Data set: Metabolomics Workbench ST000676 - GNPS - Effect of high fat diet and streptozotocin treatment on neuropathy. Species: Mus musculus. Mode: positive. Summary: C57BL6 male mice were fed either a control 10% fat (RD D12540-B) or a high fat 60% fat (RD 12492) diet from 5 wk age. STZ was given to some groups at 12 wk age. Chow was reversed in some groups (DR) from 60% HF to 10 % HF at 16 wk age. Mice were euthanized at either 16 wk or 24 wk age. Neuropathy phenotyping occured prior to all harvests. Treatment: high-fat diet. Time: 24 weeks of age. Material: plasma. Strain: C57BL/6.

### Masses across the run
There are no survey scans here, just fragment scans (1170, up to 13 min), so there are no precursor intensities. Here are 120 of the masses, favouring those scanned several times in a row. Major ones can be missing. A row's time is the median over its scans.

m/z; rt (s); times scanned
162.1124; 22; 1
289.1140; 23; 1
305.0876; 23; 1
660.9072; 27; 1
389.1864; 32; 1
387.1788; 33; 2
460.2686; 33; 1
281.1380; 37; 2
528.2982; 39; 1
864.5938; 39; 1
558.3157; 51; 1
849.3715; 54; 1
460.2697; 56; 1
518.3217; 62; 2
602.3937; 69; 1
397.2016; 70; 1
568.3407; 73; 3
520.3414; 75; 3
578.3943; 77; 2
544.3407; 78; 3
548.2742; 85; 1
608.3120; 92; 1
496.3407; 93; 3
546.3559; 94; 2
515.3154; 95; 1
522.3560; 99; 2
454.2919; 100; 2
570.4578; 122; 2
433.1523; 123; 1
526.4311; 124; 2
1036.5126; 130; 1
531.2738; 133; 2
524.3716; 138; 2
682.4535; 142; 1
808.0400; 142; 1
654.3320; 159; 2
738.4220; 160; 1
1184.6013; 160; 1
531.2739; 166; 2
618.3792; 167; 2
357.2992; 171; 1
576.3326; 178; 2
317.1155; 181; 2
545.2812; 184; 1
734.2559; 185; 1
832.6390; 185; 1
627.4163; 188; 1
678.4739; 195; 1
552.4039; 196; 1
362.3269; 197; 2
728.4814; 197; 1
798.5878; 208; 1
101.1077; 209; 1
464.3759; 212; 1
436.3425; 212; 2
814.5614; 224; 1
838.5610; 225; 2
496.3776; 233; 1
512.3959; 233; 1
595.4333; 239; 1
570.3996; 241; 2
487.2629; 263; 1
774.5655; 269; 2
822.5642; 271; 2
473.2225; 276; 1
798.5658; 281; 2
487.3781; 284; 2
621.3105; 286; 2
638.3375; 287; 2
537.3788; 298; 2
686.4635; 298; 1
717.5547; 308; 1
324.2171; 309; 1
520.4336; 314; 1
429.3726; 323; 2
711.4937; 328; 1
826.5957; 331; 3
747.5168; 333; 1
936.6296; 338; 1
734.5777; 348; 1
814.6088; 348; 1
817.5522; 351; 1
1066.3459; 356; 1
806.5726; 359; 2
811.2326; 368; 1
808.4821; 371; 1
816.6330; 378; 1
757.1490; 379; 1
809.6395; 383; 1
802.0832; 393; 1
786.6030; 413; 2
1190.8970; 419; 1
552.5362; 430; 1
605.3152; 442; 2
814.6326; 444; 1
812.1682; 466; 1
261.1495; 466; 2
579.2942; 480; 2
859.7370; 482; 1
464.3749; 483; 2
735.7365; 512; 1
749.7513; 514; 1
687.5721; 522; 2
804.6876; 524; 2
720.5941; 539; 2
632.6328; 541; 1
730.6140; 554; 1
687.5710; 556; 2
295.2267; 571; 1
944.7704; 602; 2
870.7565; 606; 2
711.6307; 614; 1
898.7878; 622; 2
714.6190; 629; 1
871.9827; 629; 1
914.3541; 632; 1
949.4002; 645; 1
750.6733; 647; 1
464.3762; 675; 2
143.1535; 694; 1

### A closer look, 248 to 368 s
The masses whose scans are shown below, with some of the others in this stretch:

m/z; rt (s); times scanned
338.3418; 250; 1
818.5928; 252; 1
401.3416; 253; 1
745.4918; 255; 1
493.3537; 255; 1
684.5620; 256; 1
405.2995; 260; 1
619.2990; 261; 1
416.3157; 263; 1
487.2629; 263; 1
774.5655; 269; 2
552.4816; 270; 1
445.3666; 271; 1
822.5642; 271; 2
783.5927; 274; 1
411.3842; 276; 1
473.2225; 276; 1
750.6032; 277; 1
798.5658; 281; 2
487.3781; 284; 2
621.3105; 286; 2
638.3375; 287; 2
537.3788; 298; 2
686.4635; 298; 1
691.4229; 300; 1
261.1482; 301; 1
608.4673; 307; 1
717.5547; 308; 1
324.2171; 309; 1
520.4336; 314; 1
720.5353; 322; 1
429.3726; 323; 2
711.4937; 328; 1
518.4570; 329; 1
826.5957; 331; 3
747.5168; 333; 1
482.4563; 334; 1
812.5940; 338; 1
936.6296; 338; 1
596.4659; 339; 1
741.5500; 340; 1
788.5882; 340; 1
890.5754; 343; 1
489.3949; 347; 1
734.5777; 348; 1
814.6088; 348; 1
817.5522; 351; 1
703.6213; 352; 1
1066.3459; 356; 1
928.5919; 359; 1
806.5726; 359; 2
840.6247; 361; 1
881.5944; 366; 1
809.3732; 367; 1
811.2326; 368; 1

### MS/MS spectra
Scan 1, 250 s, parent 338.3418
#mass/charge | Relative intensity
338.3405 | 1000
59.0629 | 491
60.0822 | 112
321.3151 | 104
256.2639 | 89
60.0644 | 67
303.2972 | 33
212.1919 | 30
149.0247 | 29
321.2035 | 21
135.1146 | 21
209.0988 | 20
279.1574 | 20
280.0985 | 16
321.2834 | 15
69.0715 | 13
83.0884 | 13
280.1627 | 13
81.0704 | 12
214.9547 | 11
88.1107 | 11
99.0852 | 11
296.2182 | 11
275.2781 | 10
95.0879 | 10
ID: Ion formula C22H44NO+; adduct and structure open. A better scan would help confirm this.

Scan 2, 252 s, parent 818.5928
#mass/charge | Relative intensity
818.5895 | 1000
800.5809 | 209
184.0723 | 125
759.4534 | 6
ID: Likely formula C44H84NO10P ([M+H]+, ion C44H85NO10P+). Likely class: Glycerophospholipids. A better scan would help confirm this.
Fragment ions:
  184.0723 C5H15NO4P+
  800.5809 C44H83NO9P+ (loss of H2O)
  818.5895 C44H85NO10P+ (precursor)

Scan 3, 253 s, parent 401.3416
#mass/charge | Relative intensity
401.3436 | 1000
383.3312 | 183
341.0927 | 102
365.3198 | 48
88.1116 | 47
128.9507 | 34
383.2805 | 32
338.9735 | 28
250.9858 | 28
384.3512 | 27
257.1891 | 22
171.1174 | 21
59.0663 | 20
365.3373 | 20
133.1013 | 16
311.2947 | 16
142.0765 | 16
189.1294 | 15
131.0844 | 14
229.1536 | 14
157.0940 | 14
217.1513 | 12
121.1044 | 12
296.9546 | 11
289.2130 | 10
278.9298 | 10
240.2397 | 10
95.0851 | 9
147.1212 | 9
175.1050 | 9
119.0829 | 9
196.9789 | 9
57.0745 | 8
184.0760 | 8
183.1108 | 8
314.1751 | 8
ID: Losses from the precursor: H2O to 383.3312, 2 H2O to 365.3198. Fragments with one fitting formula: 171.1174 C13H15+, 133.1013 C10H13+, 131.0844 C10H11+, 95.0851 C7H11+, 88.1116 C5H14N+.

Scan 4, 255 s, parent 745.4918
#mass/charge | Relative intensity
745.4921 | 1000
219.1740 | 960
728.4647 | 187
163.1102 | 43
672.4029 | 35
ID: Tentatively CC(C)(C)c1cc(Cn2c(=O)n(Cc3cc(C(C)(C)C)c(O)c(C(C)(C)C)c3)c(=O)n(Cc3cc(C(C)(C)C)c(O)c(C(C)(C)C)c3)c2=O)ccc1O (C44H61N3O6, [M+NH4]+).
Ranked candidates for C44H61N3O6 [M+NH4]+:
  CC(C)(C)c1cc(Cn2c(=O)n(Cc3cc(C(C)(C)C)c(O)c(C(C)(C)C)c3)c(=O)n(Cc3cc(C(C)(C)C)c(O)c(C(C)(C)C)c3)c2=O)ccc1O: 0.67
  something else: 0.33
Fragment ions:
  219.1740 C15H23O+
  728.4647 C44H62N3O6+ (loss of NH3)
  745.4921 C44H65N4O6+ (precursor)

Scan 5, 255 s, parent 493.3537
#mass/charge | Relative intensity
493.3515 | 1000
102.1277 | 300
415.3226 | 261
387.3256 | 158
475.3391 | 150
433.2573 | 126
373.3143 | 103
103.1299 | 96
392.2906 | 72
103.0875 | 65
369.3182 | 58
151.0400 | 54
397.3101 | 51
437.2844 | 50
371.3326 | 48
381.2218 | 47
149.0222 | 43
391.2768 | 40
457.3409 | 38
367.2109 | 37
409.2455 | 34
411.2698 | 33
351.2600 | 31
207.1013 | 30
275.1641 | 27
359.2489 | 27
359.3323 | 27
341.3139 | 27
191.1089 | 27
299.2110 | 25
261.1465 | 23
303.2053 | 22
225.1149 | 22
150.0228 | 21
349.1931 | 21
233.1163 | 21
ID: Fragments with one fitting formula: 102.1277 C6H16N+.

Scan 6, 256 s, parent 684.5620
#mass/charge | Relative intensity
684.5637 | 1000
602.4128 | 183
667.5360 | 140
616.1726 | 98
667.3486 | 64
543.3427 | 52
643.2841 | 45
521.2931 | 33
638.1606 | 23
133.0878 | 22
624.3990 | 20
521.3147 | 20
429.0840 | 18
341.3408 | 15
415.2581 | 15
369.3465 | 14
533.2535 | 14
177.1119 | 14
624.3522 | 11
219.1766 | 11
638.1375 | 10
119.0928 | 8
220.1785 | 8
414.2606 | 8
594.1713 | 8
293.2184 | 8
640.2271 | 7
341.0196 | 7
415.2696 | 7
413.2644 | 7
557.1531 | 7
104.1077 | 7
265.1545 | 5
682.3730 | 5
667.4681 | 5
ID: Tentative composition C36H78NO10+. A better scan would help confirm this.

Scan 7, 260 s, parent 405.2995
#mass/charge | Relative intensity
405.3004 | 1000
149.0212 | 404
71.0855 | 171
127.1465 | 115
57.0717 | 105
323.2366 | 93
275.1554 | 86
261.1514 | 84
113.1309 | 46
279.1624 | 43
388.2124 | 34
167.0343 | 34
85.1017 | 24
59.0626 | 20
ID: Ion formula C25H41O4+; adduct and structure open. A better scan would help confirm this.

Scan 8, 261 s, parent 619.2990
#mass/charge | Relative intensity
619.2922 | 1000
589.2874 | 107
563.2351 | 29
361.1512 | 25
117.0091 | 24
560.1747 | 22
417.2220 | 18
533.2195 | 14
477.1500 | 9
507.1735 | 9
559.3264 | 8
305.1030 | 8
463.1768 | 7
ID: Losses from the precursor: CH2O to 589.2874, C4H8 to 563.2351.

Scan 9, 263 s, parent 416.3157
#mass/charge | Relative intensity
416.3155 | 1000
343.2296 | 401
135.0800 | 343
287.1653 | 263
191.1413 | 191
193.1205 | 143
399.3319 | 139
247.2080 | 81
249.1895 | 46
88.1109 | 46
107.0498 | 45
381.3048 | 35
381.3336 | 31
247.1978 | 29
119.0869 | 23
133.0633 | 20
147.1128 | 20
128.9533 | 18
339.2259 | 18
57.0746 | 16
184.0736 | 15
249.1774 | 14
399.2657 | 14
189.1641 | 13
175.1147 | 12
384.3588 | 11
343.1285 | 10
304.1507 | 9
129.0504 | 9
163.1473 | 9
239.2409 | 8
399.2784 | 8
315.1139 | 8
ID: Tentative composition C26H42NO3+. The call may need more than this one scan.

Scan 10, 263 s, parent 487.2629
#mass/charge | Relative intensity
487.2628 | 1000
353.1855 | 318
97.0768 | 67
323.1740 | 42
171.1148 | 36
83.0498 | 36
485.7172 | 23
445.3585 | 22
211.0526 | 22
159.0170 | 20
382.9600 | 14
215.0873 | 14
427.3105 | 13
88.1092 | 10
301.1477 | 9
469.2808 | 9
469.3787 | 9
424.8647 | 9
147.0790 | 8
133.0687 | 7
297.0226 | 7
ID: Fragments with one fitting formula: 97.0768 C5H9N2+, 83.0498 C5H7O+.

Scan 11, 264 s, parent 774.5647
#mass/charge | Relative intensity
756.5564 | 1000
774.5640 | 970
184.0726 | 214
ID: Likely the lipid PC 34:2;O (C42H80NO9P, [M+H]+).
Fragment ions:
  184.0726 C5H15NO4P+
  756.5564 C42H79NO8P+ (loss of H2O)
  774.5640 C42H81NO9P+ (precursor)

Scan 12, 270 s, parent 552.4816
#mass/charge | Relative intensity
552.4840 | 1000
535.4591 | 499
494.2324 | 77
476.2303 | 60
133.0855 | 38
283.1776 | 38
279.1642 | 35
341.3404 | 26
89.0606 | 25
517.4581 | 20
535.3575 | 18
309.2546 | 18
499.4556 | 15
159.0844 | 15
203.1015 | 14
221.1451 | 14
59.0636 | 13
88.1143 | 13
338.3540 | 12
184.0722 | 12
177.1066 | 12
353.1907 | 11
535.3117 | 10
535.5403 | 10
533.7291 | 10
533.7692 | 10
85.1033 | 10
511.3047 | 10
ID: [M+NH4]+ of C30H62O7; a weak lead is CCCCCCCCCCCCCCCCCCOCCOCCOCCOCCOCCOCCO or something close to it.
Fragment ions:
  535.4591 C30H63O7+ (loss of NH3)
  552.4840 C30H66NO7+ (precursor)

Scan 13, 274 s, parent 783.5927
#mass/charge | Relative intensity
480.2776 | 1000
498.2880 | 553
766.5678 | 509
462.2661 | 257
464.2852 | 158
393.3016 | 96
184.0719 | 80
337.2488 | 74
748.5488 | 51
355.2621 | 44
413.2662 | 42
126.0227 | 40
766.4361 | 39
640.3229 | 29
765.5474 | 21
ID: Likely formula C44H79NO7S ([M+NH4]+, ion C44H83N2O7S+).
Ranked candidates for C44H79NO7S [M+NH4]+:
  CCCCCCCCC=CCCCCCCCCOC1CCC2(C)C(C1)CC(O)C1C2CC(O)C2(C)C(C(C)CCC(=O)NCCS(=O)(=O)O)CCC12 (in silico): 0.18
  something else: 0.82
Fragment ions:
  337.2488 C19H33N2O3+
  355.2621 C24H35O2+
  498.2880 C26H44NO6S+
  766.5678 C44H80NO7S+ (loss of NH3)

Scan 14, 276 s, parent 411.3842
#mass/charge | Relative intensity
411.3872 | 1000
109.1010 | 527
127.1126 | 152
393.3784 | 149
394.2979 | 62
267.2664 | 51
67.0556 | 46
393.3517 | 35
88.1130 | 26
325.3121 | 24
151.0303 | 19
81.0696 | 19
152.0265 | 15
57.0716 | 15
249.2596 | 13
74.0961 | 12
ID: Formula candidates: C26H51O3+ 0.31. Fragments with one fitting formula: 109.1010 C8H13+.

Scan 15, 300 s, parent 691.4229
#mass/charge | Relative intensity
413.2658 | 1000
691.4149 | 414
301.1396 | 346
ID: Tentative composition C40H60NaO8+.
Fragment ions:
  301.1396 C16H22NaO4+
  691.4149 C40H60NaO8+ (precursor)

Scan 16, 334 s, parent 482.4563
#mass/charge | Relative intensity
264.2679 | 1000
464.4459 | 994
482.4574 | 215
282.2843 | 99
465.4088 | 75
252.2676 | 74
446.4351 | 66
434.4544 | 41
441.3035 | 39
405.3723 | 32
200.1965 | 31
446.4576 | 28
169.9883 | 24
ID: Level 3: C30H59NO3 | [M+H]+ | Cer 18:1;O2/12:0 or isomer. Double-bond positions are not determined.
Fragment ions:
  252.2676 C17H34N+
  264.2679 C18H34N+
  464.4459 C30H58NO2+ (loss of H2O)
  482.4574 C30H60NO3+ (precursor)

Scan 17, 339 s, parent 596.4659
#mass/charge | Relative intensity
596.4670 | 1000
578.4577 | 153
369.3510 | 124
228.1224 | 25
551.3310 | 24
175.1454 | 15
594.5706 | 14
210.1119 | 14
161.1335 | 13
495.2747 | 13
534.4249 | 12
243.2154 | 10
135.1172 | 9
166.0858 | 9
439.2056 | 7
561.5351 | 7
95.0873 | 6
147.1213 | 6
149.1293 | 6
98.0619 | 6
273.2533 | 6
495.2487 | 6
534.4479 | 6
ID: Formula candidates: C38H62NO4+ 0.82. Under C38H62NO4+: peaks explained: 578.4577 C38H60NO3+, 369.3510 C27H45+, 228.1224 C11H18NO4+, 210.1119 C11H16NO3+, 166.0858 C9H12NO2+, 135.1172 C10H15+.

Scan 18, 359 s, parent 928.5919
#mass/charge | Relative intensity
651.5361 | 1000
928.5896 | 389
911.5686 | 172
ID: Ion formula C49H87NO13P+; adduct and structure open.

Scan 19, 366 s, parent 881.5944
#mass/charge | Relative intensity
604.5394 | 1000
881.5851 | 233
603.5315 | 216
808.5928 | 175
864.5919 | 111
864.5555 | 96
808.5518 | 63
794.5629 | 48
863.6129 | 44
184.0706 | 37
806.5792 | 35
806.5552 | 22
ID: Tentative composition C45H87NO13P+. What was isolated is the M+1 isotope of that ion.

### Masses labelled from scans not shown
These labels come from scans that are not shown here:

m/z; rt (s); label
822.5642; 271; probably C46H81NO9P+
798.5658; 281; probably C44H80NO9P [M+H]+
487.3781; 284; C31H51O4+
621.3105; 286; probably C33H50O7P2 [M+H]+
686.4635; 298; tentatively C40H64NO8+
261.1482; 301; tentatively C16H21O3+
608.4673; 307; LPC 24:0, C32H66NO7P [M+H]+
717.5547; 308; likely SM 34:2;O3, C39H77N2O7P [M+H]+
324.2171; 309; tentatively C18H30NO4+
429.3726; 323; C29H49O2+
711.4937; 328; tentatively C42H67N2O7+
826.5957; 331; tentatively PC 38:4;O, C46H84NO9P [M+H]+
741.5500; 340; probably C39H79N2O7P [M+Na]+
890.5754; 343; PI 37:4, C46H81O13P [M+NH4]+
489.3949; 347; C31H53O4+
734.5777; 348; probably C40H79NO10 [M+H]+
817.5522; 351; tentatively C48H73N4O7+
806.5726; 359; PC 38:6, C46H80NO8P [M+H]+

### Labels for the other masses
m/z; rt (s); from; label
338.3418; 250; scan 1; probably C22H44NO+
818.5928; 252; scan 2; probably C44H84NO10P [M+H]+
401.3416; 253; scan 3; unassigned
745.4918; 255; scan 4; tentatively CC(C)(C)c1cc(Cn2c(=O)n(Cc3cc(C(C)(C)C)c(O)c(C(C)(C)C)c3)c(=O)n(Cc3cc(C(C)(C)C)c(O)c(C(C)(C)C)c3)c2=O)ccc1O, C44H61N3O6 [M+NH4]+, usually a lab contaminant
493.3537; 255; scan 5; unassigned
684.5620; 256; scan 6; tentatively C36H78NO10+
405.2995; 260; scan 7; probably C25H41O4+
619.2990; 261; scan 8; unassigned
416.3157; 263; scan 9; tentatively C26H42NO3+
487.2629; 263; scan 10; unassigned
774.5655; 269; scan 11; likely PC 34:2;O, C42H80NO9P [M+H]+
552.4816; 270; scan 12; tentatively CCCCCCCCCCCCCCCCCCOCCOCCOCCOCCOCCOCCO or an isomer, C30H62O7 [M+NH4]+, usually a lab contaminant
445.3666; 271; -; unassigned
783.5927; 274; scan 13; probably C44H79NO7S [M+NH4]+
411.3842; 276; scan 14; unassigned
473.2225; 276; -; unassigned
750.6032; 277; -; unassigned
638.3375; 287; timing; probably [M+NH4]+ of the molecule that gives 621.3105 (C33H50O7P2)
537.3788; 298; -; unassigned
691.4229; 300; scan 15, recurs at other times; tentatively C40H60NaO8+ (perhaps background, or a peak's tail)
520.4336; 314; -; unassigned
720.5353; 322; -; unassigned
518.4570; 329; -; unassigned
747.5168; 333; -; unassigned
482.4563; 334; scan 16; tentatively Cer 18:1;O2/12:0 or an isomer, C30H59NO3 [M+H]+
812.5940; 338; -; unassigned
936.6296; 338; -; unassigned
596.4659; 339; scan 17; unassigned
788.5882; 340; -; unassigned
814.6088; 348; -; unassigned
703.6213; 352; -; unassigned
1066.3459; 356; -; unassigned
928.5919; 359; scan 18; C49H87NO13P+
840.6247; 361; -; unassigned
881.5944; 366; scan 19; perhaps an isotope peak of C45H87NO13P+
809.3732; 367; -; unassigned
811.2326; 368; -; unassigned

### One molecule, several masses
- At 286 s, 2 masses probably come from one molecule, C33H50O7P2: 621.3105 [M+H]+ and 638.3375 [M+NH4]+.